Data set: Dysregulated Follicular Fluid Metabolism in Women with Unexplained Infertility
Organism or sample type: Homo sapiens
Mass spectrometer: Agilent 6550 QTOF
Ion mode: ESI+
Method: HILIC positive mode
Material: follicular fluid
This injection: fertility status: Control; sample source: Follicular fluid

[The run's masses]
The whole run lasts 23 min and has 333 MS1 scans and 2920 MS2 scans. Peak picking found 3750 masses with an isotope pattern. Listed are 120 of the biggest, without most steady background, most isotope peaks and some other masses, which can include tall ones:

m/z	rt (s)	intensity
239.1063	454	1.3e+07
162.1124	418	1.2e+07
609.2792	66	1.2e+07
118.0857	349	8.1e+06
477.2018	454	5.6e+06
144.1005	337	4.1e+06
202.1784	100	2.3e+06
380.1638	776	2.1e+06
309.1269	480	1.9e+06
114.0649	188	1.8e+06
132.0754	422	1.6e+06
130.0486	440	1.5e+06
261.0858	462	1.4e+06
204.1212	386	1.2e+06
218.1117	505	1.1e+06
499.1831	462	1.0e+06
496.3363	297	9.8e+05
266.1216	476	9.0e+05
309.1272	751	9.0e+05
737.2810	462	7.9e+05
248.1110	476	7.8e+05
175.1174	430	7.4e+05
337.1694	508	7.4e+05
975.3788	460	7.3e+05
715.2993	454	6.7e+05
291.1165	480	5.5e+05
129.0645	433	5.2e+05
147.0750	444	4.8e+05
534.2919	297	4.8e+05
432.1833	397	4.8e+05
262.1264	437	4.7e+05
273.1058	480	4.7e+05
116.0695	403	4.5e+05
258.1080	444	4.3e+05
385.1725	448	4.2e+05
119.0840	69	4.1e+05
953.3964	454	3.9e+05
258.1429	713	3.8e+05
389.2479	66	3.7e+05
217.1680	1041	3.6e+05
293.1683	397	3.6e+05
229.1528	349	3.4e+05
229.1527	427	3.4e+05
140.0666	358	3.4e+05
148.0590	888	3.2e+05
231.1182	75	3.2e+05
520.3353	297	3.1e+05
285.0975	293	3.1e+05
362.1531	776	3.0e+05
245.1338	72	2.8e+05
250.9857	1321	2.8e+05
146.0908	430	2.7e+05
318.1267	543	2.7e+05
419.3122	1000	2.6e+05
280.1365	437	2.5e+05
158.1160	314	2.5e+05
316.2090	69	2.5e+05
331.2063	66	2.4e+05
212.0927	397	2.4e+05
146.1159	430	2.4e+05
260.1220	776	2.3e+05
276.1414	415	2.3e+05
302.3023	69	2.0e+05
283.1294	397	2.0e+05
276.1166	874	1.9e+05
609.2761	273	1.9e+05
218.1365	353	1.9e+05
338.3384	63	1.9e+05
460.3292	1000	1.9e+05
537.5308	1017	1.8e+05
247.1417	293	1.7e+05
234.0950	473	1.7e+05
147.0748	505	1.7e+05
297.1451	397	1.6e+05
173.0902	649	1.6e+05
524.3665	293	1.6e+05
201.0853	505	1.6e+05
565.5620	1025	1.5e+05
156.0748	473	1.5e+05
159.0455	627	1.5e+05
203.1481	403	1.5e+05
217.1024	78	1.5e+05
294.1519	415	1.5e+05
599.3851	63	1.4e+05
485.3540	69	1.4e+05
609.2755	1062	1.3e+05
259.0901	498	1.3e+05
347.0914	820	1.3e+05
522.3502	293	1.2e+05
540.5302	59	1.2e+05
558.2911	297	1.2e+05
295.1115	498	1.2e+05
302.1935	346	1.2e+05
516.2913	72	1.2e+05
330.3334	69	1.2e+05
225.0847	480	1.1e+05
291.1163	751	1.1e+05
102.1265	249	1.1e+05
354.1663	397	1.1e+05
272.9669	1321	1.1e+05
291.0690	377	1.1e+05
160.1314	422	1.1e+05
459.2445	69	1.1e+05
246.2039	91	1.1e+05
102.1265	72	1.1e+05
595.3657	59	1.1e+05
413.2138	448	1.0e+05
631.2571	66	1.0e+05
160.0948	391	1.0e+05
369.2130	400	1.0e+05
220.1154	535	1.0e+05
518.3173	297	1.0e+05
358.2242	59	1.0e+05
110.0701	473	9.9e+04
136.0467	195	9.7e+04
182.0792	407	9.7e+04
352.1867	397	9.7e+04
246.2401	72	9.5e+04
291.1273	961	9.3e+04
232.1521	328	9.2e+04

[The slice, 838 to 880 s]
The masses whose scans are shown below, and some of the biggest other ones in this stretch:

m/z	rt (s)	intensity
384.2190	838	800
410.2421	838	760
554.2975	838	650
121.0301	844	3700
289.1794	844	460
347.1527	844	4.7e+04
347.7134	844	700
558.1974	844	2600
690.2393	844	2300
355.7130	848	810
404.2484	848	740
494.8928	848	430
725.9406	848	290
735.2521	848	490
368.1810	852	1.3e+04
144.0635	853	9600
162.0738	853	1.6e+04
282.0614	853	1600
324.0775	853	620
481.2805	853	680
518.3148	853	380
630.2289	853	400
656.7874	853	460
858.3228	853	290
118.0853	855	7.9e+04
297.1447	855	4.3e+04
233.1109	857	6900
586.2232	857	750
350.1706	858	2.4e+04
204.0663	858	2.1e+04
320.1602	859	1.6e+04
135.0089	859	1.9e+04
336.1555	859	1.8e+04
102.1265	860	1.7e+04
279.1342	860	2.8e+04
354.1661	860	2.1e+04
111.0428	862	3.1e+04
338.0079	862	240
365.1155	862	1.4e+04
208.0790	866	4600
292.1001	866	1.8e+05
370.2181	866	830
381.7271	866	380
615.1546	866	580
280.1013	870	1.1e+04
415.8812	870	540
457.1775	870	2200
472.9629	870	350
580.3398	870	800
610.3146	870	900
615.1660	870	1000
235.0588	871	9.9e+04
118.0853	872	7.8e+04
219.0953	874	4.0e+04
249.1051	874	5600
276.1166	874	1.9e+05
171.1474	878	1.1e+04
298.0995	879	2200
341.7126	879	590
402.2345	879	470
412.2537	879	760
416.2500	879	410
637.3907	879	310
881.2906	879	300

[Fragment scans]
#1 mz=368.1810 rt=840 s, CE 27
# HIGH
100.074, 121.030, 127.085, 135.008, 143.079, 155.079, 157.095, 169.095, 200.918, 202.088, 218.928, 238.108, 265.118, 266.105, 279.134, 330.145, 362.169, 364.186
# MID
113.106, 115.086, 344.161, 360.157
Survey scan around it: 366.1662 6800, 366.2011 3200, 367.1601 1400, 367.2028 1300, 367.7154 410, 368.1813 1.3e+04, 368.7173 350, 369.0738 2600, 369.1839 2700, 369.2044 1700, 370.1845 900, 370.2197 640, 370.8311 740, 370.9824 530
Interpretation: Small ions: 143.079 C6H11N2O2+, 115.086 C5H11N2O+, 113.106 C6H13N2+. No formula scored well. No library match.

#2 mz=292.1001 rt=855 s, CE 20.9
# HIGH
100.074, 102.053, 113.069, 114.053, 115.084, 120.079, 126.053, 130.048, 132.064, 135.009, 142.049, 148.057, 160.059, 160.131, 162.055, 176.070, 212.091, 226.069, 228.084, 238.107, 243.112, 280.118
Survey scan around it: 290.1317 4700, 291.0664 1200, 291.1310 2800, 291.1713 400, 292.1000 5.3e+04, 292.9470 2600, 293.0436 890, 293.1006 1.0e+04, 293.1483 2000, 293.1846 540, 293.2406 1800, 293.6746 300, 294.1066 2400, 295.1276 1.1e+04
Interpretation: Likely formula C11H17NO8 ([M+H]+, ion C11H18NO8+). Confidence 0.84.
Fragment ions: 228.084 C10H14NO5+; 226.069 C10H12NO5+; 160.059 C6H10NO4+; 142.049 C6H8NO3+; 132.064 C5H10NO3+; 130.048 C5H8NO3+; 120.079 C8H10N+; 114.053 C5H8NO2+; 102.053 C4H8NO2+; 100.074 C5H10NO+

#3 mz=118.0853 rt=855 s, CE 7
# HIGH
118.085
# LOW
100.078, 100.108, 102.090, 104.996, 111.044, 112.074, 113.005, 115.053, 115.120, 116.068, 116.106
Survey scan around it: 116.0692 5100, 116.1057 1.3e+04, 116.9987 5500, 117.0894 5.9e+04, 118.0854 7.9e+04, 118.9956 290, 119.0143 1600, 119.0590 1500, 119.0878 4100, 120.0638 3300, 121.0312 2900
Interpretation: Tentative composition C5H12NO2+.

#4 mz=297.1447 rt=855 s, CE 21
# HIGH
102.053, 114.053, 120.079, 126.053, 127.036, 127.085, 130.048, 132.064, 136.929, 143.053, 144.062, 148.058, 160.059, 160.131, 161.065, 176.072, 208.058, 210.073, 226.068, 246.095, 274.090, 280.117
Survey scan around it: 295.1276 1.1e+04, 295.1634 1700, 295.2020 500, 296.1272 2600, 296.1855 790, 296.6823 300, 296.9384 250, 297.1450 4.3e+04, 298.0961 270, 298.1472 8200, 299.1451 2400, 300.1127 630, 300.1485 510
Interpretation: Mass differences fit NH3 to 280.117. Small ions: 132.064 C5H10NO3+, 130.048 C5H8NO3+, 120.079 C8H10N+, 114.053 C5H8NO2+. Candidate ion formulas, none certain: C11H25N2O5S+, score 0.21. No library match.

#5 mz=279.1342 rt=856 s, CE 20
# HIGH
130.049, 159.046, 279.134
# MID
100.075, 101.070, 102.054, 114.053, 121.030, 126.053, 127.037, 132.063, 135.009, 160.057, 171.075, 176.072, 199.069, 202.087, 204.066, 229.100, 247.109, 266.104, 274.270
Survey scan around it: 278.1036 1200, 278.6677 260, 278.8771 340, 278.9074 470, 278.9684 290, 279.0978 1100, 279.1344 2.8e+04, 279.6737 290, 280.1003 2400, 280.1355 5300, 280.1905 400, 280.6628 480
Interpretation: Mass differences fit CH4O to 247.109. Small ions: 171.075 C7H11N2O3+, 130.049 C5H8NO3+, 114.053 C5H8NO2+, 102.054 C4H8NO2+, 101.070 C4H9N2O+. No formula scored well. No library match.

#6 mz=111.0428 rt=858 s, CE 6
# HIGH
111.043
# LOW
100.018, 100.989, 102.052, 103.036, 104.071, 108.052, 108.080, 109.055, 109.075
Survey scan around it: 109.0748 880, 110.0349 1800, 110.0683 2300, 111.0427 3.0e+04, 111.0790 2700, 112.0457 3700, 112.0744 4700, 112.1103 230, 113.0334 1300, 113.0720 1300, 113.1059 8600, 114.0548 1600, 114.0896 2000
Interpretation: No formula scored well. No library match.

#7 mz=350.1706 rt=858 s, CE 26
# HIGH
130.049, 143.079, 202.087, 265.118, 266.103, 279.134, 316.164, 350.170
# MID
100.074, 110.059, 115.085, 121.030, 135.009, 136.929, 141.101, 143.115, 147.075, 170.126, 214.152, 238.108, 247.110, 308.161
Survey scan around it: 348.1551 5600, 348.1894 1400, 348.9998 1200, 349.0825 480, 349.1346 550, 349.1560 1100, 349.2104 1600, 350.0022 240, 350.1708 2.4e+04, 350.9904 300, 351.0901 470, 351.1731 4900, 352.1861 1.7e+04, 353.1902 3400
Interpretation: Mass differences fit C2H2O to 308.161. Small ions: 147.075 C5H11N2O3+, 130.049 C5H8NO3+, 115.085 C5H11N2O+. No formula scored well. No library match.

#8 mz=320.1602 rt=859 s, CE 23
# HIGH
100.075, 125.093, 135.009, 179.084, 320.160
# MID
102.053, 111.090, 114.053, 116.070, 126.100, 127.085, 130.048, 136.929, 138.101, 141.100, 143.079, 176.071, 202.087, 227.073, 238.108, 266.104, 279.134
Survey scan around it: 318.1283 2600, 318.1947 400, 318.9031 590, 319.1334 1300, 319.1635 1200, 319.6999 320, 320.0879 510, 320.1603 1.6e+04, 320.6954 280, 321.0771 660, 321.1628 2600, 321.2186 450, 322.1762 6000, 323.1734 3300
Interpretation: Small ions: 143.079 C6H11N2O2+, 138.101 C7H12N3+, 130.048 C5H8NO3+, 116.070 C5H10NO2+, 114.053 C5H8NO2+. No formula scored well. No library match.

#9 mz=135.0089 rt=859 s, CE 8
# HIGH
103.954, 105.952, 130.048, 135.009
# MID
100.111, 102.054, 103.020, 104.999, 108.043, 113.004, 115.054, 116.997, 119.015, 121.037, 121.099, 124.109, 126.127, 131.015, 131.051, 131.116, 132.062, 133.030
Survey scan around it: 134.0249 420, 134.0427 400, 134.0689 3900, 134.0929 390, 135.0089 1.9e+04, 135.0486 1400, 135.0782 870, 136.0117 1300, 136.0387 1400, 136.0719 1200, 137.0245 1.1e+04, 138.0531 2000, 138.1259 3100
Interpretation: Mass differences fit CH2O to 104.999. No formula scored well. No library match.

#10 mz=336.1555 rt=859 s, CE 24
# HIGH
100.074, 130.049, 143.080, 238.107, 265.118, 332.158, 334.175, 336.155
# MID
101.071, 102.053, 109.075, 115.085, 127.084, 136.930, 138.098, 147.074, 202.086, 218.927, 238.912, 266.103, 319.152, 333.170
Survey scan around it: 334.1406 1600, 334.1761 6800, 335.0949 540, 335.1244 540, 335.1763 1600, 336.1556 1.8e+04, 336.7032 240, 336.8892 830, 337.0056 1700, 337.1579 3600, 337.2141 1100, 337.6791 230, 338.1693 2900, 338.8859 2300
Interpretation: Small ions: 143.080 C6H11N2O2+, 130.049 C5H8NO3+, 115.085 C5H11N2O+, 109.075 C6H9N2+, 102.053 C4H8NO2+. No formula scored well. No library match.

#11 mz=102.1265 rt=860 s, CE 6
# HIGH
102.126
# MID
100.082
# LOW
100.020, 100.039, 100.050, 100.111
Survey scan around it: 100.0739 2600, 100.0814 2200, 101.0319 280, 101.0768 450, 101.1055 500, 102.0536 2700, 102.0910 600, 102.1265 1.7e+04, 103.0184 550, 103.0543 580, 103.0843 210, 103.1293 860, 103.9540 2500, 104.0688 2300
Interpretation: Small ions: 100.111 C6H14N+. No formula scored well. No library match.

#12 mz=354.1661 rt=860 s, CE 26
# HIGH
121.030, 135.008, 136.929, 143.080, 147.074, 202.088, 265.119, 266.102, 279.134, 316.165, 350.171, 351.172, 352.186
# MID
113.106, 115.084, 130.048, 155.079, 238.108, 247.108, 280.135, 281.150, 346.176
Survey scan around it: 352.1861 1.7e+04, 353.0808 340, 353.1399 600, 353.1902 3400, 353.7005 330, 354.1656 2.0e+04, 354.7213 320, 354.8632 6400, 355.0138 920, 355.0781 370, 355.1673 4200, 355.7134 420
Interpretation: Mass differences fit C2H5NO2 to 279.134. Small ions: 147.074 C5H11N2O3+, 143.080 C6H11N2O2+, 130.048 C5H8NO3+, 113.106 C6H13N2+. No formula scored well. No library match.

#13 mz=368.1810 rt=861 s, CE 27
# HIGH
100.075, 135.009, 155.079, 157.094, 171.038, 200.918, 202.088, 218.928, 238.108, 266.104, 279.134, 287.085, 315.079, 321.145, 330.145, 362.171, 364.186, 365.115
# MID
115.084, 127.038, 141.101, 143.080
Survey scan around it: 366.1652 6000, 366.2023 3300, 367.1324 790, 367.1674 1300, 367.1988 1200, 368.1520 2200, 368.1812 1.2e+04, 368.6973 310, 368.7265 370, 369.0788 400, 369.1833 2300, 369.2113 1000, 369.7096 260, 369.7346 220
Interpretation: Small ions: 171.038 C6H7N2O4+, 143.080 C6H11N2O2+. No formula scored well. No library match.

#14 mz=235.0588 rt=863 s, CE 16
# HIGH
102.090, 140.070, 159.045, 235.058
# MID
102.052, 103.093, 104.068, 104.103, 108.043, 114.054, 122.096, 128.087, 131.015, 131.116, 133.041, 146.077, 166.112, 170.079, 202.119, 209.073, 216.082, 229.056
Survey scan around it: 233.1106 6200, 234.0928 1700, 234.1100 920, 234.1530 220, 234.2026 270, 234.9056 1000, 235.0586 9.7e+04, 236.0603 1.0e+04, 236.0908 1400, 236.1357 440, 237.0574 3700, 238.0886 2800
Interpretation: Small ions: 114.054 C5H8NO2+. No formula scored well. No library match.

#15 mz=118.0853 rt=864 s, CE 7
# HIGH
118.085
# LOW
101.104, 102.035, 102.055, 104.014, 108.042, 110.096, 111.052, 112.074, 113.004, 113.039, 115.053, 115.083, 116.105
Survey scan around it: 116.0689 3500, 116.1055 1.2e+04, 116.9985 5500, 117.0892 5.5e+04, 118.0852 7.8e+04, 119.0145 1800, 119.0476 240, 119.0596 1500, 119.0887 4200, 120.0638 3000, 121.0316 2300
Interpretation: Tentative composition C5H12NO2+.

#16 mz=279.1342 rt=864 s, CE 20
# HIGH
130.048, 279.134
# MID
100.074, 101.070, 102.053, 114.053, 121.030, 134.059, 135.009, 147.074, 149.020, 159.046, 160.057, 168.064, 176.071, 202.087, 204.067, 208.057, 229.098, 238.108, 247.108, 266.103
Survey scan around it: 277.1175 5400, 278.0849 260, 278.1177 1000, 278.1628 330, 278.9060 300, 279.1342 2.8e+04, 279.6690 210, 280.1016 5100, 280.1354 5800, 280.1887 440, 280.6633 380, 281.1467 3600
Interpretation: Mass differences fit CH4O to 247.108. Small ions: 130.048 C5H8NO3+, 101.070 C4H9N2O+. No formula scored well. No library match.

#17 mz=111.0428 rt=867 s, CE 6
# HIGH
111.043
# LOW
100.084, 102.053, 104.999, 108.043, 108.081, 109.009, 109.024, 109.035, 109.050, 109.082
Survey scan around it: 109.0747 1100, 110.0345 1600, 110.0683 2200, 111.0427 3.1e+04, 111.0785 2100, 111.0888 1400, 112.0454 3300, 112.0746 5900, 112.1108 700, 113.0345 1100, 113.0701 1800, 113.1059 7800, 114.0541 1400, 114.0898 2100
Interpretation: Tentative composition C6H7O2+. May be an in-source fragment.

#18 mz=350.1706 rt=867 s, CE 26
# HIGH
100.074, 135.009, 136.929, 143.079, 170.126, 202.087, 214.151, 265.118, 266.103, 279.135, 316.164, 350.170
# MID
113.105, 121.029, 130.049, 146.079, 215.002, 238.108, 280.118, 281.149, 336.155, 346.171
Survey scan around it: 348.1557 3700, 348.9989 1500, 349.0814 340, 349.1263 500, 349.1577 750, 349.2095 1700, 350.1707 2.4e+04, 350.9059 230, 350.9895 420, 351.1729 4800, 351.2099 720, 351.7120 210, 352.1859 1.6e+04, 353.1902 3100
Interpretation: Small ions: 130.049 C5H8NO3+, 113.105 C6H13N2+. No formula scored well. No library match.

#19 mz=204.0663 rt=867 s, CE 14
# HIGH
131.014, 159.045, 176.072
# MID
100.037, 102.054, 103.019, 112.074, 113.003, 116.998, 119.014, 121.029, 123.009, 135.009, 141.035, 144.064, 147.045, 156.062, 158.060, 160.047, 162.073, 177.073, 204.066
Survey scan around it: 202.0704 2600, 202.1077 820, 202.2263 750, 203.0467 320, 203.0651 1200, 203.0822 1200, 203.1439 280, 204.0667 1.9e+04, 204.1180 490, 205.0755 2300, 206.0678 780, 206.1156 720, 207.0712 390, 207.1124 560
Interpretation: Mass differences fit CO to 176.072, CH3NO to 159.045, CH2O2 to 158.060. Small ions: 144.064 C6H10NO3+, 102.054 C4H8NO2+. Candidate ion formulas, none certain: C8H14NO3S+, score 0.20. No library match.

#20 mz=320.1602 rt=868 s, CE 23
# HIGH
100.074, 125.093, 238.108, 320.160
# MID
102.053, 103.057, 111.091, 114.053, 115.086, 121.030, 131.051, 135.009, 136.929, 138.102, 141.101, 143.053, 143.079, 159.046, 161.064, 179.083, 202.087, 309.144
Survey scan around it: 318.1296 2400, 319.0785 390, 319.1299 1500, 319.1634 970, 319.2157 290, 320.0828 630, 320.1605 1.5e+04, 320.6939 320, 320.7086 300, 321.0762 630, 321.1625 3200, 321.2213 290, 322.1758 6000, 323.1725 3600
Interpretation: Small ions: 143.079 C6H11N2O2+, 115.086 C5H11N2O+, 114.053 C5H8NO2+, 111.091 C6H11N2+. No formula scored well. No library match.

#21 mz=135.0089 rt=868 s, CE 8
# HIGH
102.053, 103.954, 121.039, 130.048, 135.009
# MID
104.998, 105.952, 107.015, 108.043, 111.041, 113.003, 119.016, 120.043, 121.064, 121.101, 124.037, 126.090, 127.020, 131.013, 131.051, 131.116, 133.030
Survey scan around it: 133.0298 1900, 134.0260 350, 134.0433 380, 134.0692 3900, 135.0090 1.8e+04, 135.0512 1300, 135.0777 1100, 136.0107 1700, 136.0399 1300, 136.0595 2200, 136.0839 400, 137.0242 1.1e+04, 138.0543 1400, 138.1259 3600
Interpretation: Mass differences fit CH2O to 104.998. No formula scored well. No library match.

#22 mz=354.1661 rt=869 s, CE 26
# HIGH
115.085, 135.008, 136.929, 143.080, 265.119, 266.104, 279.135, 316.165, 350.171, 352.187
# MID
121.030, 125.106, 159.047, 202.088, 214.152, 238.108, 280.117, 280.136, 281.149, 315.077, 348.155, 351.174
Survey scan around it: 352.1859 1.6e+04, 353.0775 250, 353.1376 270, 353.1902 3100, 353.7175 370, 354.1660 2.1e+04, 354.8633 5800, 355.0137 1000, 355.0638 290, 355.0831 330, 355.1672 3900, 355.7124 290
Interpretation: Mass differences fit C2H5NO2 to 279.135. Small ions: 143.080 C6H11N2O2+, 125.106 C7H13N2+, 115.085 C5H11N2O+. No formula scored well. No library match.

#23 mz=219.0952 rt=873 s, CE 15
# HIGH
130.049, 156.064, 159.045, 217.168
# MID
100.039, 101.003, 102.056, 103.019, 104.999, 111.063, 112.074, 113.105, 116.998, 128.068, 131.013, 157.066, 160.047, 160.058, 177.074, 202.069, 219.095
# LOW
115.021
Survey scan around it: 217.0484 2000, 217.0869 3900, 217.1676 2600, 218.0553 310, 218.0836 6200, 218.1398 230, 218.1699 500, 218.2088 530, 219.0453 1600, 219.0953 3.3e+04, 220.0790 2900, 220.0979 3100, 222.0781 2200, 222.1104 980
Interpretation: Tentative composition C8H15N2O5+. Much of the strong signal is not assigned to this ion.

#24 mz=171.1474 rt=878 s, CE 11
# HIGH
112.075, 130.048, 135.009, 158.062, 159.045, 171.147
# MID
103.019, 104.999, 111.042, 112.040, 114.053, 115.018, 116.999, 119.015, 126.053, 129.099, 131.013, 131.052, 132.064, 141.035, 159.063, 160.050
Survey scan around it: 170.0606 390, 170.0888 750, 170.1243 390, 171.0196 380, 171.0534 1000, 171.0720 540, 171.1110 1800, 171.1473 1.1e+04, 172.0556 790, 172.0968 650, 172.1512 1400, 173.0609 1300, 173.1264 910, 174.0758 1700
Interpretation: Mass differences fit C3H9N to 112.075. No formula scored well. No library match.

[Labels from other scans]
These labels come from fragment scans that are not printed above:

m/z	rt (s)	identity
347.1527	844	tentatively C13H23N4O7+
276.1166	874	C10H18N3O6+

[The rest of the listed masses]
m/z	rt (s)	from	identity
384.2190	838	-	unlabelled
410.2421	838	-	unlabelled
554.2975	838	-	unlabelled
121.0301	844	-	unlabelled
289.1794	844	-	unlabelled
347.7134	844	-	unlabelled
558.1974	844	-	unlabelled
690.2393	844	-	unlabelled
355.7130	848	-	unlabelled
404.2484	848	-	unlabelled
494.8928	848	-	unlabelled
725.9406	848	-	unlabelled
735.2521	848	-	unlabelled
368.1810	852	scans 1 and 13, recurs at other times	unlabelled (perhaps background, or a peak's tail)
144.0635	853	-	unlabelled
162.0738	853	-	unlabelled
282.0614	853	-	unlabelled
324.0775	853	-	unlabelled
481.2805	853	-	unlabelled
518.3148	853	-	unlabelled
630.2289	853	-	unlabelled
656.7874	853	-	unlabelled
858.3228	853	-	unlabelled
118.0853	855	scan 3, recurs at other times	tentatively C5H12NO2+ (perhaps background, or a peak's tail)
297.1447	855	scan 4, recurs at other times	unlabelled (perhaps background, or a peak's tail)
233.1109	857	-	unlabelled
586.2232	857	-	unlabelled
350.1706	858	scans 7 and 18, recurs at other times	unlabelled (perhaps background, or a peak's tail)
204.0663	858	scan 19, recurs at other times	unlabelled (perhaps background, or a peak's tail)
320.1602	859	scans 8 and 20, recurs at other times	unlabelled (perhaps background, or a peak's tail)
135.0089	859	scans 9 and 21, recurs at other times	unlabelled (perhaps background, or a peak's tail)
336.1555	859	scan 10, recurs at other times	unlabelled (perhaps background, or a peak's tail)
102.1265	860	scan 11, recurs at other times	unlabelled (perhaps background, or a peak's tail)
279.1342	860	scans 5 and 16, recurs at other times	unlabelled (perhaps background, or a peak's tail)
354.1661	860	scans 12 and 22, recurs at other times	unlabelled (perhaps background, or a peak's tail)
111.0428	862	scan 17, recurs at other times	tentatively C6H7O2+ (perhaps background, or a peak's tail)
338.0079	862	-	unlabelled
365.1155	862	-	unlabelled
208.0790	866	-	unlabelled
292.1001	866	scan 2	probably C11H17NO8 [M+H]+
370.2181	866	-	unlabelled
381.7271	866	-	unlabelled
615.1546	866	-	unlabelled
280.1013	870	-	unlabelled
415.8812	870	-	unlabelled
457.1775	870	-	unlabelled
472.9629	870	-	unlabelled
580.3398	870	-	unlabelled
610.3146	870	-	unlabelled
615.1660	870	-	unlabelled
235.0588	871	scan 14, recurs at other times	unlabelled (perhaps background, or a peak's tail)
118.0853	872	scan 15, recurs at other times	tentatively C5H12NO2+ (perhaps background, or a peak's tail)
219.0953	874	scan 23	tentatively C8H15N2O5+ (the spectrum may be mixed)
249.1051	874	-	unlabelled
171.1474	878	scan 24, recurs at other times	unlabelled (perhaps background, or a peak's tail)
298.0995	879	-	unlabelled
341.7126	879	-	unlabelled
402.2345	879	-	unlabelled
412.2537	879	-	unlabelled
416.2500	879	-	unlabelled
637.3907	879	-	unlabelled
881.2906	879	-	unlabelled